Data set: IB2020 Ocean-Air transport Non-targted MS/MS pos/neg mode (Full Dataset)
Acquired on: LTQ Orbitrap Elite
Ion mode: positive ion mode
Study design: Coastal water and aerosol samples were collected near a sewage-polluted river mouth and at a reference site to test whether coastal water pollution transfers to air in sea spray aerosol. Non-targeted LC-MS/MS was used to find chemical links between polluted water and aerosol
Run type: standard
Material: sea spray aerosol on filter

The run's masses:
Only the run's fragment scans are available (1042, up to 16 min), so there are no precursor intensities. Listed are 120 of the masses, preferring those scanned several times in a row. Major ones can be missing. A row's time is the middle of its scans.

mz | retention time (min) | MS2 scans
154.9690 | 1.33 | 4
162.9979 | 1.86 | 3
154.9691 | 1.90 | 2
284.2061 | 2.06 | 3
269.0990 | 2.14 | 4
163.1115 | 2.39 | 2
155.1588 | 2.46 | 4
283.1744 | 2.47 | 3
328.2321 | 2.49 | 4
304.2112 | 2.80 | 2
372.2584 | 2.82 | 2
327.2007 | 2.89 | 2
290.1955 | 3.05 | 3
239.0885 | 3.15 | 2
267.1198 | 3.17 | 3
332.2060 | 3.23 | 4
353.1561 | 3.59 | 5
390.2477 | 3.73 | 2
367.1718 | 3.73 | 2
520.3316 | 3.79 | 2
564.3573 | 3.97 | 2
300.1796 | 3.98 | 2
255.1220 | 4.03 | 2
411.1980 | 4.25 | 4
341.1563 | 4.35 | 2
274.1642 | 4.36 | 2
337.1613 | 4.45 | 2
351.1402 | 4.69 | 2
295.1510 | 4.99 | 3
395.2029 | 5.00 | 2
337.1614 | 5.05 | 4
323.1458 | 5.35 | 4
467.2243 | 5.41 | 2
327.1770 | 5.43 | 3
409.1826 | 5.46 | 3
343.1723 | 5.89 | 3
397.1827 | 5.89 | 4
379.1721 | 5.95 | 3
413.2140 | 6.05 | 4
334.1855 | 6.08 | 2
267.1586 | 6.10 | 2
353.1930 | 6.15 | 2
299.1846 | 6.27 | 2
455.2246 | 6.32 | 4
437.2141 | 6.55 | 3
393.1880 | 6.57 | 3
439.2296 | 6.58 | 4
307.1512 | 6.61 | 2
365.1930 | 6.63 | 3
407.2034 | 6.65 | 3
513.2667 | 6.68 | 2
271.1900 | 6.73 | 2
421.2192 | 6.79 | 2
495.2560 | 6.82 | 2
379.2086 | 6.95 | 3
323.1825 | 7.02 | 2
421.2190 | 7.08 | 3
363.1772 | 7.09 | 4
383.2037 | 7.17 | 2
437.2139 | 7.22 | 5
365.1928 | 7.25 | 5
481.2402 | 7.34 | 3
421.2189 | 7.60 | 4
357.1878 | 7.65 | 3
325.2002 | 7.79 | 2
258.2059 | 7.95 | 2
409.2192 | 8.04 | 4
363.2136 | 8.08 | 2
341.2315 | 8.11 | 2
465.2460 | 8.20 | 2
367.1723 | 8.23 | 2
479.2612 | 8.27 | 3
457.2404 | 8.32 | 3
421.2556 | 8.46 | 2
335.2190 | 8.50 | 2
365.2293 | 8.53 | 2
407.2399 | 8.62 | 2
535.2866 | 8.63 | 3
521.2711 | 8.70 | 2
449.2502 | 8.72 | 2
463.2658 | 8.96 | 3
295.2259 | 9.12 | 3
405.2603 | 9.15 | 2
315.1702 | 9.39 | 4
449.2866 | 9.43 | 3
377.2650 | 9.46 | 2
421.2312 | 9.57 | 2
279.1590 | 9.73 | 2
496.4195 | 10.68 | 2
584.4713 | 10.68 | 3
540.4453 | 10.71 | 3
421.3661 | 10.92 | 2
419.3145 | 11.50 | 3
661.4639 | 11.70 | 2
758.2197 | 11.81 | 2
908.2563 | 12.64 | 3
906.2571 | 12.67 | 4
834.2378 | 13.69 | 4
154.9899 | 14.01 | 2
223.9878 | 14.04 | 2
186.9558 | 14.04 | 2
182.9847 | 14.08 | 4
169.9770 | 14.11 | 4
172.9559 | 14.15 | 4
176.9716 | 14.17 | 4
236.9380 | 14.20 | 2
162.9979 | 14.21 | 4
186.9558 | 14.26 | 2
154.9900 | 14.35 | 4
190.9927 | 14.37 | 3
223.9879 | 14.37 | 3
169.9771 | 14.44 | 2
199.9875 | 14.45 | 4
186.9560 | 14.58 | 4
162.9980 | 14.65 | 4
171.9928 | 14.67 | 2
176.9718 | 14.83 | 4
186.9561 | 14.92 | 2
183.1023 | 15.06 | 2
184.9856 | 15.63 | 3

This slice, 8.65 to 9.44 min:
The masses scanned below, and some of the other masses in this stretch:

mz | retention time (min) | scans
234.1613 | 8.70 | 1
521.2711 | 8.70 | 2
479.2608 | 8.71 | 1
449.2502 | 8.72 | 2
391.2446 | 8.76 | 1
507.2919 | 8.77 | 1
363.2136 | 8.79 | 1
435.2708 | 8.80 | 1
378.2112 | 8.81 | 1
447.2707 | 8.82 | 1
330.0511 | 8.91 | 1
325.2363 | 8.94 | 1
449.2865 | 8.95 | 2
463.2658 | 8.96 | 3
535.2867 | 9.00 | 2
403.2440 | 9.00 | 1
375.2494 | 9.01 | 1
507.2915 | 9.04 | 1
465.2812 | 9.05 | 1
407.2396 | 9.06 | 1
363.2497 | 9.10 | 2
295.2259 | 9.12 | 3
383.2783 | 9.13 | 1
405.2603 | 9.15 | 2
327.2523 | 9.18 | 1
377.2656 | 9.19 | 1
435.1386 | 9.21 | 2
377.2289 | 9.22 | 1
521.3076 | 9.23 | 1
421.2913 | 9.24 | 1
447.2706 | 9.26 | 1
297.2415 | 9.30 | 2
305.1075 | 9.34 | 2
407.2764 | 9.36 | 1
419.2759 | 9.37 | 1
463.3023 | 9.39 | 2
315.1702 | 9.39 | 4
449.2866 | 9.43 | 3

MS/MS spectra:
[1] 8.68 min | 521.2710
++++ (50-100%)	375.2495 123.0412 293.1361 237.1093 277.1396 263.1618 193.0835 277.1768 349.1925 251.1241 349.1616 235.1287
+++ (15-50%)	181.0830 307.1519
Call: C26H42NaO9+; most likely C26H42O9 as [M+Na]+. No structure assigned.
Peaks: 277.1396: C14H22NaO4+; 251.1241: C12H20NaO4+; 235.1287: C12H20NaO3+; 193.0835: C9H14NaO3+; 181.0830: C8H14NaO3+; 123.0412: C5H8NaO2+
Candidates for C26H42O9 [M+Na]+, with the chance of each: Pseudomonic acid D, CC(=CC(=O)OCCCCC=CCCC(=O)O)CC1OCC(CC2OC2C(C)C(C)O)C(O)C1O (0.34); not listed (0.66)

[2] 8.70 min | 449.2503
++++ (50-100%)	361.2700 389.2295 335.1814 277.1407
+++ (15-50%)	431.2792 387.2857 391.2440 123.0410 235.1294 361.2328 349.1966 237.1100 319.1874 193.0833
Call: Best ion formula, uncertain: C23H38NaO7+. A better scan would help confirm this.
Peaks: 361.2328: C20H34NaO4+ loss of C3H4O3; 349.1966: C18H30NaO5+ loss of C5H8O2; 235.1294: C12H20NaO3+; 193.0833: C9H14NaO3+; 123.0410: C5H8NaO2+

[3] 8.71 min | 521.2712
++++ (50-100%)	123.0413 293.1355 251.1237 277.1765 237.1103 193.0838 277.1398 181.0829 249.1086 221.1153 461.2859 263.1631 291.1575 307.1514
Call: C26H42NaO9+; most likely C26H42O9 as [M+Na]+. No structure assigned.
Peaks: 277.1765: C15H26NaO3+; 277.1398: C14H22NaO4+; 263.1631: C16H23O3+; 251.1237: C12H20NaO4+; 249.1086: C12H18NaO4+; 181.0829: C8H14NaO3+; 123.0413: C5H8NaO2+
Candidates for C26H42O9 [M+Na]+, with the chance of each: Pseudomonic acid D, CC(=CC(=O)OCCCCC=CCCC(=O)O)CC1OCC(CC2OC2C(C)C(C)O)C(O)C1O (0.34); not listed (0.66)

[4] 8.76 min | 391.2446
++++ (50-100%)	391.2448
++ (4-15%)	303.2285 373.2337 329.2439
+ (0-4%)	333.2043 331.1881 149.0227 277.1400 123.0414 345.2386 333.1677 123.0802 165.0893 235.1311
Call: C21H36NaO5+; most likely C21H36O5 as [M+Na]+. No structure assigned.
Peaks: 391.2448: C21H36NaO5+ (precursor); 373.2337: C21H34NaO4+ loss of H2O; 345.2386: C20H34NaO3+ loss of CH2O2; 333.1677: C17H26NaO5+ loss of C4H10; 331.1881: C18H28NaO4+ loss of C3H8O; 329.2439: C20H34NaO2+ loss of CH2O3; 277.1400: C14H22NaO4+ loss of C7H14O; 165.0893: C10H13O2+; 149.0227: C8H5O3+; 123.0414: C5H8NaO2+

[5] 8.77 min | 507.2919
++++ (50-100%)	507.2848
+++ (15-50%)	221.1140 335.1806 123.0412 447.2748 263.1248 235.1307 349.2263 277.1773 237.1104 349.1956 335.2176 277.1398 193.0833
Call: Tentative formulas, best first: C26H44NaO8+ 0.10. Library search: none.

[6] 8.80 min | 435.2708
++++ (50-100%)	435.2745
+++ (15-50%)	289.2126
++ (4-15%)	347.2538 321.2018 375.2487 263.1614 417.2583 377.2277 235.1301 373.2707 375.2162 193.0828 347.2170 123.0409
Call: Mass differences fit H2O to 417.2583, C2H4O2 to 375.2487, C6H10O4 to 289.2126. Tentative formulas, best first: C23H40NaO6+ 0.15. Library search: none.

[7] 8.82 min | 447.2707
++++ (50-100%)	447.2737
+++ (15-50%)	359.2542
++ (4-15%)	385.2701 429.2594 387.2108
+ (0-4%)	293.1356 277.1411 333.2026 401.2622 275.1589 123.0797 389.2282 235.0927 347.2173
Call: C24H40NaO6+; most likely C24H40O6 as [M+Na]+. No structure assigned.
Peaks: 447.2737: C24H40NaO6+ (precursor); 429.2594: C24H38NaO5+ loss of H2O; 401.2622: C23H38NaO4+ loss of CH2O2; 387.2108: C21H32NaO5+ loss of C3H8O; 385.2701: C23H38NaO3+ loss of CH2O3; 347.2173: C19H32NaO4+ loss of C5H8O2; 275.1589: C15H24NaO3+ loss of C9H16O3; 235.0927: C11H16NaO4+

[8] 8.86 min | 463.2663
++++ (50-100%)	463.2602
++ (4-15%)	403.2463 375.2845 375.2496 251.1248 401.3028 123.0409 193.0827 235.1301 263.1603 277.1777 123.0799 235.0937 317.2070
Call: Mass differences fit C2H4O2 to 403.2463, C6H10O4 to 317.2070. Formula: undetermined. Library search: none.

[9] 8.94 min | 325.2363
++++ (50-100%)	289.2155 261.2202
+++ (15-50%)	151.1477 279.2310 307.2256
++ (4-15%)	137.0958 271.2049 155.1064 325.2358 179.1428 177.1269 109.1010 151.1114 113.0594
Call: C19H33O4+; most likely C19H32O4 as [M+H]+. No structure assigned.
Peaks: 325.2358: C19H33O4+ (precursor); 307.2256: C19H31O3+ loss of H2O; 289.2155: C19H29O2+ loss of 2 H2O; 279.2310: C18H31O2+ loss of CH2O2; 271.2049: C19H27O+ loss of 3 H2O; 261.2202: C18H29O+ loss of CH2O2 + H2O; 179.1428: C12H19O+ loss of C7H14O3; 177.1269: C12H17O+ loss of C7H16O3; 155.1064: C9H15O2+ loss of C10H18O2; 151.1477: C11H19+ loss of C8H14O4; 151.1114: C10H15O+ loss of C9H18O3; 137.0958: C9H13O+ loss of C10H20O3; 113.0594: C6H9O2+; 109.1010: C8H13+

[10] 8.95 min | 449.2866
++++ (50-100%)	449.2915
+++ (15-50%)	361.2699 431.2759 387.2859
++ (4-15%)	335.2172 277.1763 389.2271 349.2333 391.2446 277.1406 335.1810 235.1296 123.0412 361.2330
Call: Mass differences fit H2O to 431.2759. Tentative formulas, best first: C24H42NaO6+ 0.69. Top candidate: [M+Na]+ of C24H42O6. Under C24H42NaO6+: fragment formulas: 431.2759 C24H40NaO5+, 389.2271 C21H34NaO5+, 387.2859 C23H40NaO3+, 361.2330 C20H34NaO4+, 335.2172 C18H32NaO4+, 335.1810 C17H28NaO5+, 277.1763 C15H26NaO3+, 277.1406 C14H22NaO4+, 235.1296 C12H20NaO3+, 123.0412 C5H8NaO2+. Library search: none.

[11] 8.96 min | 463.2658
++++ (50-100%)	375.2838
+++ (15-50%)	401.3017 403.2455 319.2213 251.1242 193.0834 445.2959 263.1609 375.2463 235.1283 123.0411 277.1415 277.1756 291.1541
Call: Mass differences fit C2H4O2 to 403.2455. Formula: undetermined. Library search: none.

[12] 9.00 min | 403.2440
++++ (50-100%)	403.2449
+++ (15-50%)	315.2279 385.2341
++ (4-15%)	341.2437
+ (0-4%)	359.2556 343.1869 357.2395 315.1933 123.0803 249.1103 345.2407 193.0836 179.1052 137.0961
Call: Best ion formula, uncertain: C22H36NaO5+.
Peaks: 403.2449: C22H36NaO5+ (precursor); 385.2341: C22H34NaO4+ loss of H2O; 359.2556: C21H36NaO3+ loss of CO2; 357.2395: C21H34NaO3+ loss of CH2O2; 343.1869: C19H28NaO4+ loss of C3H8O; 341.2437: C21H34NaO2+ loss of CH2O3; 315.2279: C19H32NaO2+ loss of C3H4O3; 193.0836: C9H14NaO3+; 179.1052: C11H15O2+; 137.0961: C9H13O+
Candidates for C22H36O5 [M+Na]+, with the chance of each: Limaprost, CCCCC(C)CC(O)C=CC1C(O)CC(=O)C1CCCCC=CC(=O)O (0.25); not listed (0.75)

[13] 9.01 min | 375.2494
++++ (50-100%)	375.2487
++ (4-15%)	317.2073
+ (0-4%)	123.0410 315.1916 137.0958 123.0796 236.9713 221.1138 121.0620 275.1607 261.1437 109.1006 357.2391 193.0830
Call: C21H36NaO4+; most likely C21H36O4 as [M+Na]+. No structure assigned.
Peaks: 375.2487: C21H36NaO4+ (precursor); 357.2391: C21H34NaO3+ loss of H2O; 317.2073: C18H30NaO3+ loss of C3H6O; 315.1916: C18H28NaO3+ loss of C3H8O; 275.1607: C15H24NaO3+ loss of C6H12O; 261.1437: C14H22NaO3+ loss of C7H14O; 221.1138: C11H18NaO3+ loss of C10H18O; 193.0830: C9H14NaO3+ loss of C12H22O; 137.0958: C9H13O+; 123.0410: C5H8NaO2+; 121.0620: C6H10NaO+; 109.1006: C8H13+

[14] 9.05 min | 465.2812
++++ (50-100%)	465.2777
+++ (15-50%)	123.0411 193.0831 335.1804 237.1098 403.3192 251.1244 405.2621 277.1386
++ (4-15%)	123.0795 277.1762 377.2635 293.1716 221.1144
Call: C24H42NaO7+; most likely C24H42O7 as [M+Na]+. No structure assigned.
Peaks: 465.2777: C24H42NaO7+ (precursor); 377.2635: C21H38NaO4+ loss of C3H4O3; 335.1804: C17H28NaO5+ loss of C7H14O2; 277.1762: C15H26NaO3+ loss of C9H16O4; 277.1386: C14H22NaO4+ loss of C10H20O3; 251.1244: C12H20NaO4+; 221.1144: C11H18NaO3+; 193.0831: C9H14NaO3+; 123.0411: C5H8NaO2+

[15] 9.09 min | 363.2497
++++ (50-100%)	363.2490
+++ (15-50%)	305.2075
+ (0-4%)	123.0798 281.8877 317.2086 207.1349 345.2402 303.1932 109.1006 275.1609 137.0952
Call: C20H36NaO4+; most likely C20H36O4 as [M+Na]+. No structure assigned.
Peaks: 363.2490: C20H36NaO4+ (precursor); 345.2402: C20H34NaO3+ loss of H2O; 317.2086: C18H30NaO3+ loss of C2H6O; 305.2075: C17H30NaO3+ loss of C3H6O; 303.1932: C17H28NaO3+ loss of C3H8O; 207.1349: C11H20NaO2+ loss of C9H16O2; 109.1006: C8H13+

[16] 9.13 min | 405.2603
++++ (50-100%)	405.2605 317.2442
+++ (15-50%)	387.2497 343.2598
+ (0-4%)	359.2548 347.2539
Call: C22H38NaO5+; most likely C22H38O5 as [M+Na]+. No structure assigned.
Peaks: 405.2605: C22H38NaO5+ (precursor); 387.2497: C22H36NaO4+ loss of H2O; 359.2548: C21H36NaO3+ loss of CH2O2; 343.2598: C21H36NaO2+ loss of CH2O3

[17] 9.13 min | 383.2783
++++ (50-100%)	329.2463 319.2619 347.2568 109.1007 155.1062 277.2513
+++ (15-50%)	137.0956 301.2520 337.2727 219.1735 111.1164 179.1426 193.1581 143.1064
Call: Elutes with scan 16, and the two masses fit one molecule, C22H38O5, as [M+Na]+ there and [M+H]+ here. The ion is then C22H39O5+.
Peaks: 347.2568: C22H35O3+ loss of 2 H2O; 337.2727: C21H37O3+ loss of CH2O2; 329.2463: C22H33O2+ loss of 3 H2O; 319.2619: C21H35O2+ loss of CH2O2 + H2O; 301.2520: C21H33O+; 277.2513: C19H33O+ loss of C3H6O4; 219.1735: C15H23O+ loss of C7H16O4; 193.1581: C13H21O+ loss of C9H18O4; 179.1426: C12H19O+; 155.1062: C9H15O2+; 143.1064: C8H15O2+; 137.0956: C9H13O+; 111.1164: C8H15+; 109.1007: C8H13+

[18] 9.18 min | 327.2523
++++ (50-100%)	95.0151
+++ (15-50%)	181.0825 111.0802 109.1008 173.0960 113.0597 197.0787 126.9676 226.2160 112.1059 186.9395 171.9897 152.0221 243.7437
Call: Best ion formula, uncertain: C19H35O4+. A better scan would help confirm this.

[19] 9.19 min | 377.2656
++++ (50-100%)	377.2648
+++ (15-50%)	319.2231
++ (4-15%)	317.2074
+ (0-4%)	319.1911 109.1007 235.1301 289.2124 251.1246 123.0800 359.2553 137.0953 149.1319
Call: C21H38NaO4+; most likely C21H38O4 as [M+Na]+. No structure assigned.
Peaks: 377.2648: C21H38NaO4+ (precursor); 317.2074: C18H30NaO3+ loss of C3H8O

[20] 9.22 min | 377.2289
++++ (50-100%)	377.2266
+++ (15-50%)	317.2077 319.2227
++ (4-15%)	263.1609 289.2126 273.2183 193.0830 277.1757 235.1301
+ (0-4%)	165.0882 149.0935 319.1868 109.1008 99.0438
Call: C20H34NaO5+; most likely C20H34O5 as [M+Na]+. No structure assigned.
Peaks: 377.2266: C20H34NaO5+ (precursor); 319.2227: C18H32NaO3+ loss of C2H2O2; 317.2077: C18H30NaO3+ loss of C2H4O2; 289.2126: C17H30NaO2+ loss of C3H4O3; 277.1757: C15H26NaO3+ loss of C5H8O2; 263.1609: C14H24NaO3+ loss of C6H10O2; 235.1301: C12H20NaO3+ loss of C8H14O2; 193.0830: C9H14NaO3+ loss of C11H20O2; 165.0882: C8H14NaO2+; 149.0935: C8H14NaO+; 109.1008: C8H13+; 99.0438: C5H7O2+

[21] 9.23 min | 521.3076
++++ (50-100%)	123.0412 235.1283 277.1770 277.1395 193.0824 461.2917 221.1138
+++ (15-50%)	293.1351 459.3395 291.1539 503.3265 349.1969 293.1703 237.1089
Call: Tentative formulas, best first: C27H46NaO8+ 0.10. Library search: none.

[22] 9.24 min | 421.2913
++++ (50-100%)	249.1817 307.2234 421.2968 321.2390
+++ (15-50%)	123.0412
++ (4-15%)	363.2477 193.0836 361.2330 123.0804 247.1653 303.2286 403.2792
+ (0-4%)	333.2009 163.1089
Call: Tentative formulas, best first: C23H42NaO5+ 0.28. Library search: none.

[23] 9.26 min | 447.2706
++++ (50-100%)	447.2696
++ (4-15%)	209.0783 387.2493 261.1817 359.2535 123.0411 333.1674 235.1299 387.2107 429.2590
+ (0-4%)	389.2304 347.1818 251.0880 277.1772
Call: Best ion formula, uncertain: C24H40NaO6+.
Peaks: 447.2696: C24H40NaO6+ (precursor); 429.2590: C24H38NaO5+ loss of H2O; 387.2493: C22H36NaO4+ loss of C2H4O2; 387.2107: C21H32NaO5+ loss of C3H8O; 359.2535: C21H36NaO3+ loss of C3H4O3; 347.1818: C18H28NaO5+ loss of C6H12O; 333.1674: C17H26NaO5+ loss of C7H14O; 261.1817: C15H26NaO2+ loss of C9H14O4; 251.0880: C11H16NaO5+ loss of C13H24O; 235.1299: C12H20NaO3+; 209.0783: C9H14NaO4+; 123.0411: C5H8NaO2+

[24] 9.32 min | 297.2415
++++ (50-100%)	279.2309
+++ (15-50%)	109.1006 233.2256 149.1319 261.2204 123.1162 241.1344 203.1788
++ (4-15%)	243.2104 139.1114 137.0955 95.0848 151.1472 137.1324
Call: C18H33O3+; most likely C18H32O3 as [M+H]+. No structure assigned.
Peaks: 279.2309: C18H31O2+ loss of H2O; 261.2204: C18H29O+ loss of 2 H2O; 243.2104: C18H27+ loss of 3 H2O; 233.2256: C17H29+ loss of CH2O2 + H2O; 203.1788: C15H23+; 151.1472: C11H19+ loss of C7H14O3; 149.1319: C11H17+ loss of C7H16O3; 139.1114: C9H15O+ loss of C9H18O2; 137.1324: C10H17+ loss of C8H16O3; 137.0955: C9H13O+ loss of C9H20O2; 123.1162: C9H15+ loss of C9H18O3; 109.1006: C8H13+ loss of C10H20O3; 95.0848: C7H11+

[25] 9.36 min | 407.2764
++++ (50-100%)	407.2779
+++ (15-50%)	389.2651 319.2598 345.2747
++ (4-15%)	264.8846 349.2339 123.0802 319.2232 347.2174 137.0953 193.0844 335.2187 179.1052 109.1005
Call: Best ion formula, uncertain: C24H39O5+.
Peaks: 407.2779: C24H39O5+ (precursor); 389.2651: C24H37O4+ loss of H2O; 349.2339: C21H33O4+ loss of C3H6O; 345.2747: C23H37O2+ loss of CH2O3; 335.2187: C20H31O4+ loss of C4H8O; 319.2598: C21H35O2+ loss of C3H4O3; 319.2232: C20H31O3+ loss of C4H8O2; 193.0844: C11H13O3+; 179.1052: C11H15O2+; 137.0953: C9H13O+; 109.1005: C8H13+

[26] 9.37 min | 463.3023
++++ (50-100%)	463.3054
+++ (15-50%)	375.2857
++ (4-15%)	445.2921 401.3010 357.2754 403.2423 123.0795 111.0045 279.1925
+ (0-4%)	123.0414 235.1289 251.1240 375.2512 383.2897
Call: Mass differences fit H2O to 445.2921. Tentative formulas, best first: C25H44NaO6+ 0.70. Top candidate: [M+Na]+ of C25H44O6. Under C25H44NaO6+: peaks explained: 445.2921 C25H42NaO5+, 403.2423 C22H36NaO5+, 401.3010 C24H42NaO3+, 383.2897 C24H40NaO2+, 251.1240 C12H20NaO4+, 235.1289 C12H20NaO3+, 123.0414 C5H8NaO2+, 111.0045 C3H4NaO3+. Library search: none.

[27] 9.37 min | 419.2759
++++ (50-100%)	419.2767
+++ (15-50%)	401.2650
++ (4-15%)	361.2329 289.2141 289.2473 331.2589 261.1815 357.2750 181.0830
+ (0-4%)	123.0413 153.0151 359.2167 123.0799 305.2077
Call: C23H40NaO5+; most likely C23H40O5 as [M+Na]+. No structure assigned.
Peaks: 419.2767: C23H40NaO5+ (precursor); 401.2650: C23H38NaO4+ loss of H2O; 361.2329: C20H34NaO4+ loss of C3H6O; 359.2167: C20H32NaO4+ loss of C3H8O; 357.2750: C22H38NaO2+ loss of CH2O3; 331.2589: C20H36NaO2+ loss of C3H4O3; 289.2473: C18H34NaO+ loss of C5H6O4; 261.1815: C15H26NaO2+ loss of C8H14O3; 181.0830: C8H14NaO3+; 153.0151: C5H6NaO4+; 123.0413: C5H8NaO2+

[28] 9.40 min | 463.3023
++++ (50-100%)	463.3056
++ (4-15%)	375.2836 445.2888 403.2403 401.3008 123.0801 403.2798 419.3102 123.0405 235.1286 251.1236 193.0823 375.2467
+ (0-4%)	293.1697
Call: Mass differences fit H2O to 445.2888, CO2 to 419.3102, C2H4O2 to 403.2798. Tentative formulas, best first: C22H43N2O8+ 0.55. Top candidate: [M+H]+ of C22H42N2O8. Under C22H43N2O8+: fragment formulas: 445.2888 C22H41N2O7+, 419.3102 C21H43N2O6+, 403.2798 C20H39N2O6+, 403.2403 C19H35N2O7+, 401.3008 C21H41N2O5+, 375.2836 C19H39N2O5+, 375.2467 C18H35N2O6+, 293.1697 C12H25N2O6+, 251.1236 C9H19N2O6+, 235.1286 C9H19N2O5+, 193.0823 C6H13N2O5+, 123.0405 C2H7N2O4+. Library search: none.

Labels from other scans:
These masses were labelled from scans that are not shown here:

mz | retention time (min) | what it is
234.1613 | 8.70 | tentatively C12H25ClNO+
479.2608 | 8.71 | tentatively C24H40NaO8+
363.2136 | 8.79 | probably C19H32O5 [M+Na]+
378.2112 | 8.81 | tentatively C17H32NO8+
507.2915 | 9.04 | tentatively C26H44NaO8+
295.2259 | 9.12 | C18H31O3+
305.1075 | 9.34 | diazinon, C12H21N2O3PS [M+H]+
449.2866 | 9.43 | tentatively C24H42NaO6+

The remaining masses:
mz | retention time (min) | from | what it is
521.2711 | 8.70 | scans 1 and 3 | probably C26H42O9 [M+Na]+
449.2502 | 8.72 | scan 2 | tentatively C23H38NaO7+
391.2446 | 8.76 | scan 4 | probably C21H36O5 [M+Na]+
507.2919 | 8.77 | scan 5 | unknown
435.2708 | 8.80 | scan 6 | unknown
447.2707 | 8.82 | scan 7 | probably C24H40O6 [M+Na]+
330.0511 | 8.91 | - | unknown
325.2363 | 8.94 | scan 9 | probably C19H32O4 [M+H]+
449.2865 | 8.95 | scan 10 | unknown
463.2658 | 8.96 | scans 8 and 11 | unknown
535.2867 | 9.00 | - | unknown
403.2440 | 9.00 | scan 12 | tentatively C22H36NaO5+
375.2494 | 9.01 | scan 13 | probably C21H36O4 [M+Na]+
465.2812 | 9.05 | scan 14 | probably C24H42O7 [M+Na]+
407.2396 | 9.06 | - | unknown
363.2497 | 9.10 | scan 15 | probably C20H36O4 [M+Na]+
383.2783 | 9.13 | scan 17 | probably C22H38O5 [M+H]+
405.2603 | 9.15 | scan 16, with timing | probably [M+Na]+ of the molecule that gives 383.2783 (C22H38O5)
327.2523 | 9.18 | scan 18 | tentatively C19H35O4+
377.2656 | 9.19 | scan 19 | probably C21H38O4 [M+Na]+
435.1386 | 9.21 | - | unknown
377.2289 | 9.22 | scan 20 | probably C20H34O5 [M+Na]+
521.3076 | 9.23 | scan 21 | unknown
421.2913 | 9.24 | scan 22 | unknown
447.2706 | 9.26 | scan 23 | tentatively C24H40NaO6+
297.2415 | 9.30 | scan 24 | probably C18H32O3 [M+H]+
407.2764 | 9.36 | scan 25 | tentatively C24H39O5+
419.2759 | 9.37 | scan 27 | probably C23H40O5 [M+Na]+
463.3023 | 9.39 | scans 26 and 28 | unknown
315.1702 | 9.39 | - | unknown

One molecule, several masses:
- At 9.13 min, 2 masses probably come from one molecule, C22H38O5: 383.2783 [M+H]+ and 405.2603 [M+Na]+.